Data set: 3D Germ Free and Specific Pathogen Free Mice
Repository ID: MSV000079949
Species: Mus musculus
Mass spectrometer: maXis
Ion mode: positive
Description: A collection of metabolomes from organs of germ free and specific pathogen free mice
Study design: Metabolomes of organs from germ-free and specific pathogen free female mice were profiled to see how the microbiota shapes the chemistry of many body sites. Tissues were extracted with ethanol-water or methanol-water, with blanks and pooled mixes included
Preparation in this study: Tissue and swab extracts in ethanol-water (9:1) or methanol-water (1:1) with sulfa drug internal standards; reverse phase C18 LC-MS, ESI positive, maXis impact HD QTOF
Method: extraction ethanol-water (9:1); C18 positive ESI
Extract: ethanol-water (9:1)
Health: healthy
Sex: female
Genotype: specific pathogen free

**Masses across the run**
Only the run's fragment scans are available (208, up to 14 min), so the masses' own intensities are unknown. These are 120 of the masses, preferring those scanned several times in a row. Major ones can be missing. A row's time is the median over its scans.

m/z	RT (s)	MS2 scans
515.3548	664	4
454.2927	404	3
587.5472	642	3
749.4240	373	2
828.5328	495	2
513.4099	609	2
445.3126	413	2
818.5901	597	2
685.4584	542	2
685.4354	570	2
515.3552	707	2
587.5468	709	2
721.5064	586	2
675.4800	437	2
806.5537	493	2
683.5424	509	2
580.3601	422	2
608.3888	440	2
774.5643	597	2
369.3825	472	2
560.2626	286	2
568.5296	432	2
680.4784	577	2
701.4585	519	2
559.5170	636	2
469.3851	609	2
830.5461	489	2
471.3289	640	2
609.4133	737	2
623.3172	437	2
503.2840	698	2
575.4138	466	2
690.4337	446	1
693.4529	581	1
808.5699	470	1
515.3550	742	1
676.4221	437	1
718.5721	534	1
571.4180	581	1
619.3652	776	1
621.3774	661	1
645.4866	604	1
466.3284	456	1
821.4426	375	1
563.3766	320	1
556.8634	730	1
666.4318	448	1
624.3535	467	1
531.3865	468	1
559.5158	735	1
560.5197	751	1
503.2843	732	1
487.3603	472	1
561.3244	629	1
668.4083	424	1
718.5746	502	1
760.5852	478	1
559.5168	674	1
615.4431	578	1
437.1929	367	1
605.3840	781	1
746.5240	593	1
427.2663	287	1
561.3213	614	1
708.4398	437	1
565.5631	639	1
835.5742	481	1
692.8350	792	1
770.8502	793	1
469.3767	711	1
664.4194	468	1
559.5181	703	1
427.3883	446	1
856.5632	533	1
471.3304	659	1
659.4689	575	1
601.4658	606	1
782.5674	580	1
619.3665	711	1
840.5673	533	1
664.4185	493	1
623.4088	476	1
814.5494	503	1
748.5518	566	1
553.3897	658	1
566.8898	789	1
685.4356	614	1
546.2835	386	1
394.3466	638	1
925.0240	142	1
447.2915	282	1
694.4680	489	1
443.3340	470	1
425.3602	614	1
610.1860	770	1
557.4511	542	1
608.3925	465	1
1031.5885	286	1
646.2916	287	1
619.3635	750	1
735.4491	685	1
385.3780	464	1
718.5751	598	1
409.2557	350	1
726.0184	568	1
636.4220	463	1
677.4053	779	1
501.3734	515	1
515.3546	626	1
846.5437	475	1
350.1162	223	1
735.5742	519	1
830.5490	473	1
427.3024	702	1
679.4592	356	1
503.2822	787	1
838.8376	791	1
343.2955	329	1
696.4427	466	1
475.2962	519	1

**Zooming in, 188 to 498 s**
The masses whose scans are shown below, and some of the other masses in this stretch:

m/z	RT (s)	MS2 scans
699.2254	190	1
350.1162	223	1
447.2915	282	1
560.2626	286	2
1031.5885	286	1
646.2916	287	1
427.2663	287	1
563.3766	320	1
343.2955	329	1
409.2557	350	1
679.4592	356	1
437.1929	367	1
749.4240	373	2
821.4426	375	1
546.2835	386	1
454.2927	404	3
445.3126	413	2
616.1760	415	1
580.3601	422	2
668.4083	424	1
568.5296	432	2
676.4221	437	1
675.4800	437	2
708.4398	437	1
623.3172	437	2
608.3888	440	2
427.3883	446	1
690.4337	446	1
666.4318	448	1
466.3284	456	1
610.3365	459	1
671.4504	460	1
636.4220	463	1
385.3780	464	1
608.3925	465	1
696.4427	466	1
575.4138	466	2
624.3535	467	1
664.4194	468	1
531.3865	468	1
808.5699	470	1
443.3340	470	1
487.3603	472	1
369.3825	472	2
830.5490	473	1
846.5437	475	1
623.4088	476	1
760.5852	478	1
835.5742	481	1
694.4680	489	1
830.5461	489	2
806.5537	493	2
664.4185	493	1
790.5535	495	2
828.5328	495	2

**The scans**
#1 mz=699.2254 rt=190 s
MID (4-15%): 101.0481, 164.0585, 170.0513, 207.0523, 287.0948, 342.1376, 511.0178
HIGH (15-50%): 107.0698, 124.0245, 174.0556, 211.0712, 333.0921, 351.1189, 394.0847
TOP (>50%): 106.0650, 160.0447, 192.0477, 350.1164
Best ion formula, uncertain: C32H39N6O8S2+. Estimated probability 0.87.
Assigned peaks: 211.0712 = C9H11N2O4+ | 192.0477 = C10H10NOS+ | 174.0556 = C10H8NO2+ | 164.0585 = C8H8N2O2+• | 106.0650 = C7H8N+

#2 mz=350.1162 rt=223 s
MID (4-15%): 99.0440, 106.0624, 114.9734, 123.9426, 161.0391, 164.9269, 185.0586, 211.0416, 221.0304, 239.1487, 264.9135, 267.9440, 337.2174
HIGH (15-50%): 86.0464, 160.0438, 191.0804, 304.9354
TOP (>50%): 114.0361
Best ion formula, uncertain: C16H20N3O4S+.

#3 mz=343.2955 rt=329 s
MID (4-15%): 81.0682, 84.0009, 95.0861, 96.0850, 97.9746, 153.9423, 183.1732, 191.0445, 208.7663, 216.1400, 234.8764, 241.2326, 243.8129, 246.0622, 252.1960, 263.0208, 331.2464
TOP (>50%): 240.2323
The ion is C19H39N2O3+. Much of the strong signal is not assigned to this ion.

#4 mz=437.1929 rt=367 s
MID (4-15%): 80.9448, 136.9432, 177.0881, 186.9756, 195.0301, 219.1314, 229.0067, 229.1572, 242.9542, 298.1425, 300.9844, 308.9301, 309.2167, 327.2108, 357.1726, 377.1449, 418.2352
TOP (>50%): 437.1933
Best ion formula, uncertain: C24H30NaO6+. A better scan would help confirm this.

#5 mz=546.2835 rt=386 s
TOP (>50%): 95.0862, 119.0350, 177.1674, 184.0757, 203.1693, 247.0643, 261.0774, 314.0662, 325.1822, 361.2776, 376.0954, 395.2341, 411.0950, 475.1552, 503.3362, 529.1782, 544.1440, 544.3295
Best ion formula, uncertain: C26H45NO9P+. A better scan would help confirm this.

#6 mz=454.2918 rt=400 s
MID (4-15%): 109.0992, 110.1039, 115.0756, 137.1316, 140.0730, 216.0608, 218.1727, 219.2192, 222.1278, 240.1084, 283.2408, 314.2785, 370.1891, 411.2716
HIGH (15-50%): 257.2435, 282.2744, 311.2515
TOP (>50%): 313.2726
Best ion formula, uncertain: C21H45NO7P+.

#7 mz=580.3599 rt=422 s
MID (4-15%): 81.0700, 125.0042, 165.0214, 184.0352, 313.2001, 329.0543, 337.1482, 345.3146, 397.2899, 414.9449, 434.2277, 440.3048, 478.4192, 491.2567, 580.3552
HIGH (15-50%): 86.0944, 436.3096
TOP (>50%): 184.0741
Best ion formula, uncertain: C28H55NO9P+. Estimated probability 0.60. Class: Glycerophospholipids.
Assigned peaks: 580.3552 = precursor | 440.3048 = C25H45O4P+• | 436.3096 = C26H45O3P+• | 434.2277 = C20H37NO7P+ | 345.3146 = C24H41O+ | 313.2001 = C17H29O5+ | 81.0700 = C6H9+

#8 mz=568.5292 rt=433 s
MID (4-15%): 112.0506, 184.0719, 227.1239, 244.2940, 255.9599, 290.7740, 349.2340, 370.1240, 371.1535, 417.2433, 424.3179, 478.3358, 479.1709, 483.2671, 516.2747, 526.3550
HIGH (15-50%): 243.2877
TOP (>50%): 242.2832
Best ion formula, uncertain: C35H70NO4+. Estimated probability 0.84.
Assigned peaks: 242.2832 = C16H36N+

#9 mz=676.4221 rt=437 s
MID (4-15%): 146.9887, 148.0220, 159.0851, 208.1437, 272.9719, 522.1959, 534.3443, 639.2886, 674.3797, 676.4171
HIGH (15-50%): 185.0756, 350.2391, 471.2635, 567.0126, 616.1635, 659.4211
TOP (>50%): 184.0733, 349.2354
A weak lead: PC 26:3;O2, C34H62NO10P, [M+H]+. A better scan would help confirm this. Estimated probability 0.69.
Assigned peaks: 676.4171 = precursor | 534.3443 = C31H51O5P+• | 349.2354 = C21H33O4+

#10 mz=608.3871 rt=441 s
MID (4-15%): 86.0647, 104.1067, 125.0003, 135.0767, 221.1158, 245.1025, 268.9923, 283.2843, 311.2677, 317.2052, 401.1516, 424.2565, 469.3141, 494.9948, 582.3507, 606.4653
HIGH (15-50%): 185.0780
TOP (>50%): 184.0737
Best ion formula, uncertain: C30H59NO9P+. A better scan would help confirm this. Estimated probability 0.73.
Assigned peaks: 245.1025 = C11H17O6+ | 125.0003 = C2H6O4P+ | 104.1067 = C5H14NO+

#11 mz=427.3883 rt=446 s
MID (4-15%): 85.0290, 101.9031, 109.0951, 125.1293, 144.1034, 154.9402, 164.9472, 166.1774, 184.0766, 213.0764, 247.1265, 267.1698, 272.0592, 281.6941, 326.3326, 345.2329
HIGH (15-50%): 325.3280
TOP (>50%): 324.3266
Likely formula C25H50N2O3 ([M+H]+, ion C25H51N2O3+). Estimated probability 0.77.
Assigned peaks: 324.3266 = C21H42NO+ | 85.0290 = C4H5O2+
Ranked candidates for C25H50N2O3 [M+H]+: carboxymethyl-dimethyl-[3-(octadecanoylamino)propyl]azanium, CCCCCCCCCCCCCCCCCC(=O)NCCC[N+](C)(C)CC(=O)[O-] (0.29) | CC(C)CCCCCCCCCCCCCCC(=O)NCCC[N+](C)(C)CC(=O)[O-] (0.05) | other (0.66)

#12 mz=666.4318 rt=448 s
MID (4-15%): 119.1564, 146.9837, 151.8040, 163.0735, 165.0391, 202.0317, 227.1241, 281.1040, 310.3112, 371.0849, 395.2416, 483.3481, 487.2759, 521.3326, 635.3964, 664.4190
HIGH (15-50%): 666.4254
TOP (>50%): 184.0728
Best ion formula, uncertain: C33H65NO10P+. Estimated probability 0.58.
Assigned peaks: 483.3481 = C31H47O4+ | 310.3112 = C20H40NO+ | 165.0391 = C5H9O6+ | 146.9837 = C4H4O4P+

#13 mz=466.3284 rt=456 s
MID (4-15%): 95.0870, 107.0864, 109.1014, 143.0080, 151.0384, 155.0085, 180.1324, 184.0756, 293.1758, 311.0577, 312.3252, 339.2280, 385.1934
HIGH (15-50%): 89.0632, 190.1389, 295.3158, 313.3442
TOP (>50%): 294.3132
Best ion formula, uncertain: C23H49NO6P+.

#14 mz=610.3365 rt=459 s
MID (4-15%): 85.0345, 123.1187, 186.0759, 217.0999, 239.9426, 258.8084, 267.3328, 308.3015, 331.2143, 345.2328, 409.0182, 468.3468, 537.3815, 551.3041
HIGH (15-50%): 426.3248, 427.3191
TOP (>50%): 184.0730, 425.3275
Unknown.

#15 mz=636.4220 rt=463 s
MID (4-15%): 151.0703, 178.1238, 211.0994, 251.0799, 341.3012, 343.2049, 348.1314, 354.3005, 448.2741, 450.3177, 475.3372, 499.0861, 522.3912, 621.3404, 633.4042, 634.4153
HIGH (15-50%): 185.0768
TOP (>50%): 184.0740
Best ion formula, uncertain: C32H63NO9P+. Estimated probability 0.81.
Assigned peaks: 522.3912 = C27H57NO6P+ | 354.3005 = C21H40NO3+ | 348.1314 = C15H25O7P+• | 211.0994 = C14H13NO+•

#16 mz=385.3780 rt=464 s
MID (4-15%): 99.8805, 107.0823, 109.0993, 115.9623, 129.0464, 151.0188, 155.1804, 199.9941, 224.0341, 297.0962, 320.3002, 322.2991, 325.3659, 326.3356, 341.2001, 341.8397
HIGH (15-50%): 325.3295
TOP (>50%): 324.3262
Best ion formula, uncertain: C23H49N2O2+. Estimated probability 0.60.
Assigned peaks: 324.3262 = C21H42NO+ | 155.1804 = C11H23+ | 107.0823 = C3H11N2O2+
Ranked candidates for C23H48N2O2 [M+H]+: N,N-dimethyl-3-(octadecanoylamino)propan-1-amine oxide, CCCCCCCCCCCCCCCCCC(=O)NCCC[N+](C)(C)[O-] (0.14) | other (0.86)

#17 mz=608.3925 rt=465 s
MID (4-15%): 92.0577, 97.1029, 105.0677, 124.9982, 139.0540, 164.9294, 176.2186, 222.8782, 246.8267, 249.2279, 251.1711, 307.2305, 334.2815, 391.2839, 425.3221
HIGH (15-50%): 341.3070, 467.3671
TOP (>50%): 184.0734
Best ion formula, uncertain: C30H59NO9P+. A better scan would help confirm this. Estimated probability 0.79.
Assigned peaks: 467.3671 = C28H52O3P+ | 341.3070 = C21H41O3+ | 307.2305 = C22H29N+• | 139.0540 = C11H7+

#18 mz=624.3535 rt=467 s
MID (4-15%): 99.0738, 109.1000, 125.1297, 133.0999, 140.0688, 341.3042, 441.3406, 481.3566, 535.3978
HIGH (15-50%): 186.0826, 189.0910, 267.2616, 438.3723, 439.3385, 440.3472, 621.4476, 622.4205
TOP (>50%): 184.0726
Not annotated.

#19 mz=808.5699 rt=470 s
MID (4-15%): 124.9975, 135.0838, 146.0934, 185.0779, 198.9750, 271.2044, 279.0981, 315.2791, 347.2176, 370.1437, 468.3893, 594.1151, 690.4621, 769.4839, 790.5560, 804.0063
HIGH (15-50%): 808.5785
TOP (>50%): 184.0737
Likely formula C42H82NO11P ([M+H]+, ion C42H83NO11P+). Estimated probability 0.83. Class: Glycerophospholipids.
Assigned peaks: 808.5785 = precursor | 790.5560 = C42H81NO10P+ | 279.0981 = C11H20O6P+ | 271.2044 = C19H27O+
Ranked candidates: CCCCCCCCCCCCCCCC(=O)OCC(COP(=O)([O-])OCC[N+](C)(C)C)OC(=O)CCCCCCCC1OOC(CCCCCCCC)O1 as [M+H]+ (0.38) | CCCCCCCCCCCCCCCC(=O)OCC(COP(=O)(O)OCC[N+](C)(C)C)OC(=O)CCCCCCCC1OOOC1CCCCCCCC as [M]+ (0.05) | other (0.57)

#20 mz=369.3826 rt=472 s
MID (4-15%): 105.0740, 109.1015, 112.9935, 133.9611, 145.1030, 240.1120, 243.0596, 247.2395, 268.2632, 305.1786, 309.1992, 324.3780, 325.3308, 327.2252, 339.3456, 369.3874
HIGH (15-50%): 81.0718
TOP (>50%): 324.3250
Best ion formula, uncertain: C23H49N2O+. Estimated probability 0.87.
Assigned peaks: 369.3874 = precursor | 324.3250 = C21H42NO+ | 268.2632 = C17H34NO+ | 109.1015 = C8H13+

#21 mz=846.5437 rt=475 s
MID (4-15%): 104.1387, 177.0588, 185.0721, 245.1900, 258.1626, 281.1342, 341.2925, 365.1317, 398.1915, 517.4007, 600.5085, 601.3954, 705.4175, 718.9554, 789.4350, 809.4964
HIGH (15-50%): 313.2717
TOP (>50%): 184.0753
Best ion formula, uncertain: C44H81NO12P+. A better scan would help confirm this. Estimated probability 0.79.
Assigned peaks: 705.4175 = C35H64NO11P+• | 600.5085 = C35H71NO4P+ | 517.4007 = C29H58O5P+ | 281.1342 = C22H17+ | 245.1900 = C17H25O+

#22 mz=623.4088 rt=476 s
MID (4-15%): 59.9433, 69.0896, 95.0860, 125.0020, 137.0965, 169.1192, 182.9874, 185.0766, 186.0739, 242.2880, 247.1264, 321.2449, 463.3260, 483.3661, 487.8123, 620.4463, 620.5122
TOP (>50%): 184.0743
Low-mass fragments fit 137.0965 C9H13O+, 95.0860 C7H11+.

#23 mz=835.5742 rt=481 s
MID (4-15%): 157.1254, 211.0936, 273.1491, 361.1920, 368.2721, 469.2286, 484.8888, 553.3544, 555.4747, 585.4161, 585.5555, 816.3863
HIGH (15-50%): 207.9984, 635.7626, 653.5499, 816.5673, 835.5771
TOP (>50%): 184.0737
Best ion formula, uncertain: C43H84N2O11P+. A better scan would help confirm this. Estimated probability 0.72.
Assigned peaks: 835.5771 = precursor | 816.5673 = C43H81N2O10P+• | 555.4747 = C32H63N2O5+ | 469.2286 = C19H38N2O9P+ | 273.1491 = C17H21O3+ | 211.0936 = C6H15N2O6+

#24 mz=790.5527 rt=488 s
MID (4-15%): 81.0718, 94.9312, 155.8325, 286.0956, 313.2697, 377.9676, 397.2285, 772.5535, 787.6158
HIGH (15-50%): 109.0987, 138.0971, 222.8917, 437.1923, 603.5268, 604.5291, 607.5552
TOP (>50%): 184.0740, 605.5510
Best ion formula, uncertain: C42H81NO10P+. A better scan would help confirm this. Estimated probability 0.83.
Assigned peaks: 772.5535 = C42H79NO9P+ | 605.5510 = C39H73O4+ | 604.5291 = C38H70NO4+ | 437.1923 = C19H34O9P+ | 286.0956 = C13H19O5P+•

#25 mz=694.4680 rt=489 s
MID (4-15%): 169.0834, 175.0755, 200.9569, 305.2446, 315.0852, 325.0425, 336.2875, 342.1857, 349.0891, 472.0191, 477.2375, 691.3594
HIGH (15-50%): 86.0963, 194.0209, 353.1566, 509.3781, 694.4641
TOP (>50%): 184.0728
Best ion formula, uncertain: C35H69NO10P+. A better scan would help confirm this.

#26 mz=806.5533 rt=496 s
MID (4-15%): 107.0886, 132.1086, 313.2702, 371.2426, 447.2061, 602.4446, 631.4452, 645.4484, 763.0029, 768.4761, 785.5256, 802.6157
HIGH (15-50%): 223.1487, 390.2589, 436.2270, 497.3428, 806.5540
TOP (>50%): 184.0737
Best ion formula, uncertain: C42H81NO11P+.

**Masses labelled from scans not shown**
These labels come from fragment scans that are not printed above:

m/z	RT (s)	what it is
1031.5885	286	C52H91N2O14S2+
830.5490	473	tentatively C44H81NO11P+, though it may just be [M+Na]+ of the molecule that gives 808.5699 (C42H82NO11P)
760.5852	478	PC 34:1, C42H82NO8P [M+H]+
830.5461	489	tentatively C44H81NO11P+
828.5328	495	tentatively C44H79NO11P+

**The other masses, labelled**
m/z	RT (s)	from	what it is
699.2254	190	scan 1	tentatively C32H39N6O8S2+
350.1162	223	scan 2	tentatively C16H20N3O4S+
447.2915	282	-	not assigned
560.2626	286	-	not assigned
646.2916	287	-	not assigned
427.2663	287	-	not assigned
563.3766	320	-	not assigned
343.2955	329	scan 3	probably C19H39N2O3+ (the spectrum may be mixed)
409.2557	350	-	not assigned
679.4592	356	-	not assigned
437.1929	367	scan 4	tentatively C24H30NaO6+
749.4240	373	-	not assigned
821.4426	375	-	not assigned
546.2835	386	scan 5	tentatively C26H45NO9P+
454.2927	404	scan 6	tentatively C21H45NO7P+
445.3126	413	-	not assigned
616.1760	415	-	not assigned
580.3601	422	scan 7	tentatively C28H55NO9P+
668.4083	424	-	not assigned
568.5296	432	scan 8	tentatively C35H70NO4+
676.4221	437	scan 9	tentatively PC 26:3;O2, C34H62NO10P [M+H]+
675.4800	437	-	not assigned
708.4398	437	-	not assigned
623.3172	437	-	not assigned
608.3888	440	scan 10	tentatively C30H59NO9P+
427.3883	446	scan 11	probably C25H50N2O3 [M+H]+
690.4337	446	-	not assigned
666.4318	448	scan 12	tentatively C33H65NO10P+
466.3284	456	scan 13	tentatively C23H49NO6P+
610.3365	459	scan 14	not assigned
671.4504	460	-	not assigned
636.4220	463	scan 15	tentatively C32H63NO9P+
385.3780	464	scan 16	tentatively C23H49N2O2+
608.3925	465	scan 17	tentatively C30H59NO9P+
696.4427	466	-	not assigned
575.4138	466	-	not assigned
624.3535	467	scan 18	not assigned
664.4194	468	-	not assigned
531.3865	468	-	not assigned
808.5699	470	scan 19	probably C42H82NO11P [M+H]+
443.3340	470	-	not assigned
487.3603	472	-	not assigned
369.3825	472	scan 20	tentatively C23H49N2O+
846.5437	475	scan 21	tentatively C44H81NO12P+
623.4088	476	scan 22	not assigned
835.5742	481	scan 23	tentatively C43H84N2O11P+
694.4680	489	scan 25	tentatively C35H69NO10P+
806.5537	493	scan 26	tentatively C42H81NO11P+
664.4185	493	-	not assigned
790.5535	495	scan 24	tentatively C42H81NO10P+